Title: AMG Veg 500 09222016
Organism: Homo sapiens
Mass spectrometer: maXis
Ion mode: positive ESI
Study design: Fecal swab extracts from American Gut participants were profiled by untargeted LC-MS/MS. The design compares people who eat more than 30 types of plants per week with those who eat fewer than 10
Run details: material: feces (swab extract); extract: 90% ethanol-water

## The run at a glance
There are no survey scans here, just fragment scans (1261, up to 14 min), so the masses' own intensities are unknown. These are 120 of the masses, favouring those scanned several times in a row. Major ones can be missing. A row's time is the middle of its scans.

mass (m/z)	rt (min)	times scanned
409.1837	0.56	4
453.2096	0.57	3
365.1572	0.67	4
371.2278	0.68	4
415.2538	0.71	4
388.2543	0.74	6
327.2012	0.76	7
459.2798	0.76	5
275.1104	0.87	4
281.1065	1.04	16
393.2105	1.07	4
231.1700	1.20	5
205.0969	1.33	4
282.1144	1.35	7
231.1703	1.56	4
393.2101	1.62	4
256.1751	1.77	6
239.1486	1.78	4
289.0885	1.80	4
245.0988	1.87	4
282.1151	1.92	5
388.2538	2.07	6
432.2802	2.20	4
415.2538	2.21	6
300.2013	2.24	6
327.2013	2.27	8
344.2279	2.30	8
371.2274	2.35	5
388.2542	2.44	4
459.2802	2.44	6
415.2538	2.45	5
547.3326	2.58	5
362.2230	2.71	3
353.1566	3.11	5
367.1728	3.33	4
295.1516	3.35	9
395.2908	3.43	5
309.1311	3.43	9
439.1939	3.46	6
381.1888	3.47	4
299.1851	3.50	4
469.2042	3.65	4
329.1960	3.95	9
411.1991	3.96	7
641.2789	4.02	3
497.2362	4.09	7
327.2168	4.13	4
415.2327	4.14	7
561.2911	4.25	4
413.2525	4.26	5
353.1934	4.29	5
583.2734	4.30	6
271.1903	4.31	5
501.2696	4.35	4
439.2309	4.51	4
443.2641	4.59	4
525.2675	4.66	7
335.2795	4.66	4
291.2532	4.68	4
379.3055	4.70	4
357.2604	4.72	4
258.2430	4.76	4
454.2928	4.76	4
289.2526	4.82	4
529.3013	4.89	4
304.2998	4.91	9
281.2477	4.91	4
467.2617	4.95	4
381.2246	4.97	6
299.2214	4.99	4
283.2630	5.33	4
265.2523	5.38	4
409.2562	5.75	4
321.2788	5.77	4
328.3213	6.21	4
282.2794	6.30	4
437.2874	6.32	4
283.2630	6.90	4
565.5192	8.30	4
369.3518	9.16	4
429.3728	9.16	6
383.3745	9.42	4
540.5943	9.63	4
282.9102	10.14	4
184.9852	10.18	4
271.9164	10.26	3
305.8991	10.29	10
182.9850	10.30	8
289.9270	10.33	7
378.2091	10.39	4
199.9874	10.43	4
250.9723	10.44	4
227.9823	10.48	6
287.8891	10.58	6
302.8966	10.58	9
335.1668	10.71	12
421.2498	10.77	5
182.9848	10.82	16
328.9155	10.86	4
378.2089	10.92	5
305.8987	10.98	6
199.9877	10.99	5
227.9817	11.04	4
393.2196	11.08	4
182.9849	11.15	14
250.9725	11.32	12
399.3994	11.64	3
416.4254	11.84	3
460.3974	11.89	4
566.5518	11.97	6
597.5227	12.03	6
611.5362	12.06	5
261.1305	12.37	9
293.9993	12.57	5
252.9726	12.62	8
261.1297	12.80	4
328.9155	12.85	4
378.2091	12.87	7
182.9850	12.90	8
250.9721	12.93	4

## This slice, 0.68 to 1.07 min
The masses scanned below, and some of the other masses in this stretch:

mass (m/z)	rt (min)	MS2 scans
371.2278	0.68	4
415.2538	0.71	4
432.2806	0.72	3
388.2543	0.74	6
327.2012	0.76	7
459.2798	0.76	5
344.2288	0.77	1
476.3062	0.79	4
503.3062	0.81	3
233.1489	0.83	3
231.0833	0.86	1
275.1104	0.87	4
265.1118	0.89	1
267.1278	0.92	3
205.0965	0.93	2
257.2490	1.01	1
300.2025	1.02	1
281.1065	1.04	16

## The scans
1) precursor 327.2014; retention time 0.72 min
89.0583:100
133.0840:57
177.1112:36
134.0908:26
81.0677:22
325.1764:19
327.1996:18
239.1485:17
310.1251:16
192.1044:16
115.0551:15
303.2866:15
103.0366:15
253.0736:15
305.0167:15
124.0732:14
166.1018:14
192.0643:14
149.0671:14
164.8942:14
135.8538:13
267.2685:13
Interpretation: Best ion formula, uncertain: C14H31O8+. May be an in-source fragment. Much of the strong signal is not assigned to this ion.

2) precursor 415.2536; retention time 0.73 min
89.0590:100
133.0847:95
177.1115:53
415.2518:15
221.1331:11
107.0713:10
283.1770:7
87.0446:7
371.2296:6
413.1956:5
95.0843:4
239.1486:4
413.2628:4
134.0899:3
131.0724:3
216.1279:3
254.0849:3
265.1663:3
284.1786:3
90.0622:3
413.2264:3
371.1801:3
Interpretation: [M+H]+ of C18H38O10, probably Nonaethylene glycol, OCCOCCOCCOCCOCCOCCOCCOCCOCCO. (p = 0.90). Class: Organooxygen compounds. A better scan would help confirm this.
Possible structures for C18H38O10 [M+H]+ (probability): 90% Nonaethylene glycol, OCCOCCOCCOCCOCCOCCOCCOCCOCCO | 10% other
Assigned peaks: 415.2518: C18H39O10+ (precursor) | 177.1115: C8H17O4+ | 133.0847: C6H13O3+ | 89.0590: C4H9O2+ | 87.0446: C4H7O2+

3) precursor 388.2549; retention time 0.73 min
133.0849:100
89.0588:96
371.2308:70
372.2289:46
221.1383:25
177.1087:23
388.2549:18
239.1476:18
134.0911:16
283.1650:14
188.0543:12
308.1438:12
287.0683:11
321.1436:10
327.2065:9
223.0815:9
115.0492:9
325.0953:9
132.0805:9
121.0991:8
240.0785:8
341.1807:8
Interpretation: [M+NH4]+ of C16H34O9, probably Octaethylene glycol, OCCOCCOCCOCCOCCOCCOCCOCCO. A better scan would help confirm this. (p = 0.78).
Possible structures for C16H34O9 [M+NH4]+ (probability): 78% Octaethylene glycol, OCCOCCOCCOCCOCCOCCOCCOCCO | 22% other
Assigned peaks: 388.2549: C16H38NO9+ (precursor) | 239.1476: C10H23O6+ | 188.0543: C7H10NO5+ | 133.0849: C6H13O3+ | 89.0588: C4H9O2+

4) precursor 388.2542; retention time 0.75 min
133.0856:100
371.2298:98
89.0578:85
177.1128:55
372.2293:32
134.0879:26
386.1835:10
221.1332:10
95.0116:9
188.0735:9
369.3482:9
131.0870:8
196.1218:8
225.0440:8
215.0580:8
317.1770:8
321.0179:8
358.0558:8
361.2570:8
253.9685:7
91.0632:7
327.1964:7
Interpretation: [M+NH4]+ of C16H34O9, probably Octaethylene glycol, OCCOCCOCCOCCOCCOCCOCCOCCO.

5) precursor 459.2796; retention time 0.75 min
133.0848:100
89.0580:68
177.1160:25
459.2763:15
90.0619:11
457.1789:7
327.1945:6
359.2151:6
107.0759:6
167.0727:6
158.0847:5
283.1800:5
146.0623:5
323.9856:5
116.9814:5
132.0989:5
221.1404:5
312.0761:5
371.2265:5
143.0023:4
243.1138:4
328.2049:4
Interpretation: Tentatively decaethylene glycol, OCCOCCOCCOCCOCCOCCOCCOCCOCCOCCO (C20H42O11, [M+H]+).

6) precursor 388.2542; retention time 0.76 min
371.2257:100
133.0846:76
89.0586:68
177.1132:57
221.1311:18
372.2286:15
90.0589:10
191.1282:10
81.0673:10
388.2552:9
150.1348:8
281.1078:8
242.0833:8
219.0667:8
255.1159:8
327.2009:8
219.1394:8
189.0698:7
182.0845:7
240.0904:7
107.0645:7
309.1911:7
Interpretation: Best ion formula, uncertain: C16H38NO9+. (p = 0.75).
Assigned peaks: 388.2552: C16H38NO9+ (precursor) | 371.2257: C16H35O9+ (loss of NH3) | 327.2009: C14H31O8+ (loss of C2H7NO) | 177.1132: C11H15NO+• | 133.0846: C6H13O3+ | 89.0586: C4H9O2+

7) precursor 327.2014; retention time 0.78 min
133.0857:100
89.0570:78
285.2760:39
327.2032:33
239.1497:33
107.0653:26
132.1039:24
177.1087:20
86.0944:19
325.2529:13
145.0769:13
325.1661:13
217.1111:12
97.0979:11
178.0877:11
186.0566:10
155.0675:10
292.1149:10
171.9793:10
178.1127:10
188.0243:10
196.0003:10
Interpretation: Best ion formula, uncertain: C14H31O8+. May be an in-source fragment. Much of the strong signal is not assigned to this ion.

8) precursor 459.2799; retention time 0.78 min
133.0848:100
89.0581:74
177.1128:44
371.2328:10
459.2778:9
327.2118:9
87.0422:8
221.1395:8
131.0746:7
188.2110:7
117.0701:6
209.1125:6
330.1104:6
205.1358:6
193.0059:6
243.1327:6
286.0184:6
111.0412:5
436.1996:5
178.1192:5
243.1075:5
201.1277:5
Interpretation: Composition C20H43O11+; not identified further. May be an in-source fragment.

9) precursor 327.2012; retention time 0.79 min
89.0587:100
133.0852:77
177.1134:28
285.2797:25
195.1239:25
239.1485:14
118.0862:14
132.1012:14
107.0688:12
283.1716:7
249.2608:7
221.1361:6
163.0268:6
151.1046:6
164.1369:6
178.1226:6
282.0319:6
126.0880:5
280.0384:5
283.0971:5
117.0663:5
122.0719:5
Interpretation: Best ion formula, uncertain: C14H31O8+. (p = 0.89). Class: Organooxygen compounds. May be an in-source fragment.
Assigned peaks: 239.1485: C10H23O6+ (loss of C4H8O2) | 133.0852: C6H13O3+ | 107.0688: C4H11O3+ | 89.0587: C4H9O2+

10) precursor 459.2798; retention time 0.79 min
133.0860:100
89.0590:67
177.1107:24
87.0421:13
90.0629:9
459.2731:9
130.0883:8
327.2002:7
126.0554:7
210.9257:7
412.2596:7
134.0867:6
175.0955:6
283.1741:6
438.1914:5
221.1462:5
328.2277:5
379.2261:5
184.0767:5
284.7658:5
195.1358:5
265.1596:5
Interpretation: [M+H]+ of C20H42O11, probably decaethylene glycol, OCCOCCOCCOCCOCCOCCOCCOCCOCCOCCO. (p = 0.79). Class: Organooxygen compounds.
Possible structures for C20H42O11 [M+H]+ (probability): 79% decaethylene glycol, OCCOCCOCCOCCOCCOCCOCCOCCOCCOCCO | 21% other
Assigned peaks: 459.2731: C20H43O11+ (precursor) | 327.2002: C14H31O8+ | 283.1741: C12H27O7+ | 177.1107: C8H17O4+ | 175.0955: C8H15O4+ | 133.0860: C6H13O3+ | 89.0590: C4H9O2+

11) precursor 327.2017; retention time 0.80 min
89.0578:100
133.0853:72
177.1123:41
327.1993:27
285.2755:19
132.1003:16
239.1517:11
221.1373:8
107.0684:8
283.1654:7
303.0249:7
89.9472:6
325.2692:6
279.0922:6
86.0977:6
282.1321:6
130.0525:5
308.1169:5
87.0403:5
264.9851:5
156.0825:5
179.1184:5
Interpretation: Best ion formula, uncertain: C14H31O8+. A better scan would help confirm this.

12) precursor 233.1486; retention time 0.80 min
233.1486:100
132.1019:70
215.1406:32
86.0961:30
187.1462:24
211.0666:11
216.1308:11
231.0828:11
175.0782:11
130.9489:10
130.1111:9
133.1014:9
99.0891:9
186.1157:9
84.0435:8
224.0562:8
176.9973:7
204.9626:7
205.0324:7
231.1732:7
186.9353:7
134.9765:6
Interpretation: Fragments with one fitting formula: 132.1019 C6H14NO2+, 86.0961 C5H12N+, 84.0435 C4H6NO+. Possible markers: 86.0961 (leucine or isoleucine immonium).

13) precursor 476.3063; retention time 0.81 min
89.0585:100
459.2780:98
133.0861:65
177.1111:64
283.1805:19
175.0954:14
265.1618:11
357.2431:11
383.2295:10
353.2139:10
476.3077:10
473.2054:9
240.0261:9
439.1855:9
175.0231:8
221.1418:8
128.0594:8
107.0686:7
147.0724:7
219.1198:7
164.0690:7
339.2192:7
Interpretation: Appears at about the same time as scan 10, and together they fit one molecule, C20H42O11, as [M+H]+ there and [M+NH4]+ here. [M+NH4]+ of C20H42O11, probably decaethylene glycol, OCCOCCOCCOCCOCCOCCOCCOCCOCCOCCO. (p = 0.83). Class: Organooxygen compounds.
Possible structures for C20H42O11 [M+NH4]+ (probability): 83% decaethylene glycol, OCCOCCOCCOCCOCCOCCOCCOCCOCCOCCO | 17% other
Assigned peaks: 476.3077: C20H46NO11+ (precursor) | 459.2780: C20H43O11+ (loss of NH3) | 177.1111: C8H17O4+ | 175.0954: C8H15O4+ | 175.0231: C6H7O6+ | 164.0690: C9H10NO2+ | 133.0861: C6H13O3+ | 89.0585: C4H9O2+

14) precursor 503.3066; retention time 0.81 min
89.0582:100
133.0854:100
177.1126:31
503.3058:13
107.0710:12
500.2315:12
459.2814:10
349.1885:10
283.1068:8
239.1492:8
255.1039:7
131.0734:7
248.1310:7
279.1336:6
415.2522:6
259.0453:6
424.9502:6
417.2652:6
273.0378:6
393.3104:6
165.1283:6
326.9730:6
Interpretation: Composition C22H47O12+; not identified further.

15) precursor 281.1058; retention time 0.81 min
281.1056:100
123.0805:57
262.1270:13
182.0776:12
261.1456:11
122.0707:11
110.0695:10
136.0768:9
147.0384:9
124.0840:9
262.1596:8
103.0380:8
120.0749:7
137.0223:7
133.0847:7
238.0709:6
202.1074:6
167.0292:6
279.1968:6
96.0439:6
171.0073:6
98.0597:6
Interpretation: Fragments with one fitting formula: 123.0805 C8H11O+, 122.0707 C6H8N3+, 103.0380 C4H7O3+, 98.0597 C5H8NO+, 96.0439 C5H6NO+.

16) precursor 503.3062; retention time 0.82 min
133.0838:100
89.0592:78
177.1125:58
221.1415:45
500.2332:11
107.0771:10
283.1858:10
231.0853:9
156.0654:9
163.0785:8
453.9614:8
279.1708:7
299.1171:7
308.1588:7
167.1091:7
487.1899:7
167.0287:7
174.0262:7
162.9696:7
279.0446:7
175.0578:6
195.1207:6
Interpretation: Composition C22H47O12+; not identified further. Much of the strong signal is not assigned to this ion.

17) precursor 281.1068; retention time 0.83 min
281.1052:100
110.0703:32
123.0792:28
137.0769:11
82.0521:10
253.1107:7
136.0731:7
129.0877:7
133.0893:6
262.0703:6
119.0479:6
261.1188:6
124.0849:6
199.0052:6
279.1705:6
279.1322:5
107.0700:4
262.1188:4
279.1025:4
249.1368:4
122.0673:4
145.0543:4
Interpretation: Neutral losses: CO to 253.1107. Fragments with one fitting formula: 110.0703 C5H8N3+, 107.0700 C4H11O3+. Possible markers: 110.0703 (histidine immonium).

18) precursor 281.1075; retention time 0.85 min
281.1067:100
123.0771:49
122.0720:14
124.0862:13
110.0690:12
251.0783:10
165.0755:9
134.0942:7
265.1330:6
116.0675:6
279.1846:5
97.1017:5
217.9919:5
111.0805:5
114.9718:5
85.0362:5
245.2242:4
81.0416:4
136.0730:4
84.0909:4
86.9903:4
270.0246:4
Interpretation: Fragments with one fitting formula: 124.0862 C6H10N3+.

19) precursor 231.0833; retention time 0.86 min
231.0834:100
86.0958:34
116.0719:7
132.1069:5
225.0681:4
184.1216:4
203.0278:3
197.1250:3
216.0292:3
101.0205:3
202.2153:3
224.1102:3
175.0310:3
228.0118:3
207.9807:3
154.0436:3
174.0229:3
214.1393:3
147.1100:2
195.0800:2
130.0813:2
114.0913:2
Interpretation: No annotation.

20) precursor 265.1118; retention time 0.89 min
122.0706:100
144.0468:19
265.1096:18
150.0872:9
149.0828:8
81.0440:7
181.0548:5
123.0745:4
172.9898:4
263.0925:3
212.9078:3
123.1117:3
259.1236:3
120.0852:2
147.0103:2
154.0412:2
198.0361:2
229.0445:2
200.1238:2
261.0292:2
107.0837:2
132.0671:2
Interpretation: Best ion formula, uncertain: C12H17N4OS+. This spectrum alone may not be enough to confirm it. (p = 0.58).
Assigned peaks: 265.1096: C12H17N4OS+ (precursor) | 144.0468: C6H10NOS+ | 122.0706: C6H8N3+ | 81.0440: C4H5N2+

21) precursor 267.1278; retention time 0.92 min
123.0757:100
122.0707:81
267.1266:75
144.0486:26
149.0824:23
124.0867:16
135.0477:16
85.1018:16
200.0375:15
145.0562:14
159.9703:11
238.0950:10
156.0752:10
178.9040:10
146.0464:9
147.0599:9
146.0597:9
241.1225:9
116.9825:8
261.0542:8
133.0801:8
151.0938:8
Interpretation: Fragments with one fitting formula: 124.0867 C6H10N3+, 122.0707 C6H8N3+.

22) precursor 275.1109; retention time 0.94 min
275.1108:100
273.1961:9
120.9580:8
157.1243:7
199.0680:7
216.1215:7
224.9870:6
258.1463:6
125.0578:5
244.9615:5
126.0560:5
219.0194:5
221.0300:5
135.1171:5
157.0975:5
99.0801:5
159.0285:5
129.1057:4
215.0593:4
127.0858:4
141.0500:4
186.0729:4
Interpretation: Fragments with one fitting formula: 127.0858 C6H11N2O+, 99.0801 C6H11O+.

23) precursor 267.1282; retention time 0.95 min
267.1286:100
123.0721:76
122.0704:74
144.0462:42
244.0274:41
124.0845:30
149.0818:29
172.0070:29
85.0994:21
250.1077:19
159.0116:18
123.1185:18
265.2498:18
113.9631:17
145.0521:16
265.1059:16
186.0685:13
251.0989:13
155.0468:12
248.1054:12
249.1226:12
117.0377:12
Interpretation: Fragments with one fitting formula: 149.0818 C7H9N4+, 122.0704 C6H8N3+.

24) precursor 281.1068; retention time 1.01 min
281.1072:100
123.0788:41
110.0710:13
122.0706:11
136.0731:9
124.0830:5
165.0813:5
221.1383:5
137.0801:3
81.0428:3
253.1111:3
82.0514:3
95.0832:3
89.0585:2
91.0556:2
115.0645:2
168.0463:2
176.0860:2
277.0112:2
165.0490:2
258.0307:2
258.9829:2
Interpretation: Candidate ion formulas, none certain: C12H17N4O2S+, score 0.40. Fragments with one fitting formula: 122.0706 C6H8N3+, 110.0710 C5H8N3+. Possible markers: 110.0710 (histidine immonium).

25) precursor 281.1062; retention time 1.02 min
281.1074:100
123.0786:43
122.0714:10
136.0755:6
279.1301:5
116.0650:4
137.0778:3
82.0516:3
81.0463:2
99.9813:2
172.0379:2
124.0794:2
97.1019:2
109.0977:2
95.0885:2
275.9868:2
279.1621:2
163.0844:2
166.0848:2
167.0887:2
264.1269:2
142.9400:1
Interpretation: Candidate ion formulas, none certain: C12H17N4O2S+, score 0.17. Fragments with one fitting formula: 136.0755 C8H10NO+.

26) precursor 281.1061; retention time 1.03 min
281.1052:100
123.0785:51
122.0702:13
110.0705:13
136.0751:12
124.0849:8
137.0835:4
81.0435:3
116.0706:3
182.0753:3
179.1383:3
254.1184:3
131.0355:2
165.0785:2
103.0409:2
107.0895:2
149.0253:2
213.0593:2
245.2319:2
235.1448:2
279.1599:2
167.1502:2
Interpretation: Candidate ion formulas, none certain: C12H17N4O2S+, score 0.27. Fragments with one fitting formula: 136.0751 C8H10NO+, 122.0702 C6H8N3+, 116.0706 C5H10NO2+, 110.0705 C5H8N3+. Possible markers: 136.0751 (tyrosine immonium), 110.0705 (histidine immonium).

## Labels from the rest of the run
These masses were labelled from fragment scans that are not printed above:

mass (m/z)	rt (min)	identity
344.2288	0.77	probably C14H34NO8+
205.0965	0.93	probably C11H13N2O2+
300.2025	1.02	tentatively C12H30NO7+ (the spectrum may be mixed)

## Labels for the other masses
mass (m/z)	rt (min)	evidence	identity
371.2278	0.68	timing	probably [M+H]+ of the molecule that gives 388.2543 (likely Octaethylene glycol), usually a lab contaminant
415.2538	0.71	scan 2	likely Nonaethylene glycol, C18H38O10 [M+H]+, usually a lab contaminant
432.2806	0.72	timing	probably [M+NH4]+ of the molecule that gives 415.2538 (likely Nonaethylene glycol), usually a lab contaminant
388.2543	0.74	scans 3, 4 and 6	likely Octaethylene glycol, C16H34O9 [M+NH4]+, usually a lab contaminant
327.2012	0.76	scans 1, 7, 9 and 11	tentatively C14H31O8+ (the spectrum may be mixed), in a PEG-type series, so probably a contaminant
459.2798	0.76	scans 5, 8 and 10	likely decaethylene glycol, C20H42O11 [M+H]+, usually a lab contaminant
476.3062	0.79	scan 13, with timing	probably [M+NH4]+ of the molecule that gives 459.2798 (likely decaethylene glycol), usually a lab contaminant
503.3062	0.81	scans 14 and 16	probably C22H47O12+, in a PEG-type series, so probably a contaminant
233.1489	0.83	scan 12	no label
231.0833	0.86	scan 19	no label
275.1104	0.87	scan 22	no label
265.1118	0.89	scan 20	tentatively C12H17N4OS+
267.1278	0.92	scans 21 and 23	no label
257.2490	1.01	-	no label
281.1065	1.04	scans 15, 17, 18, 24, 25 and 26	no label

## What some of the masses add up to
- At 0.71 min, 2 masses probably come from one molecule, likely Nonaethylene glycol (C18H38O10), usually a lab contaminant: 415.2538 [M+H]+ and 432.2806 [M+NH4]+.
- At 0.74 min, 2 masses probably come from one molecule, likely Octaethylene glycol (C16H34O9), usually a lab contaminant: 388.2543 [M+NH4]+ and 371.2278 [M+H]+.
- At 0.76 min, 2 masses probably come from one molecule, likely decaethylene glycol (C20H42O11), usually a lab contaminant: 459.2798 [M+H]+ and 476.3062 [M+NH4]+.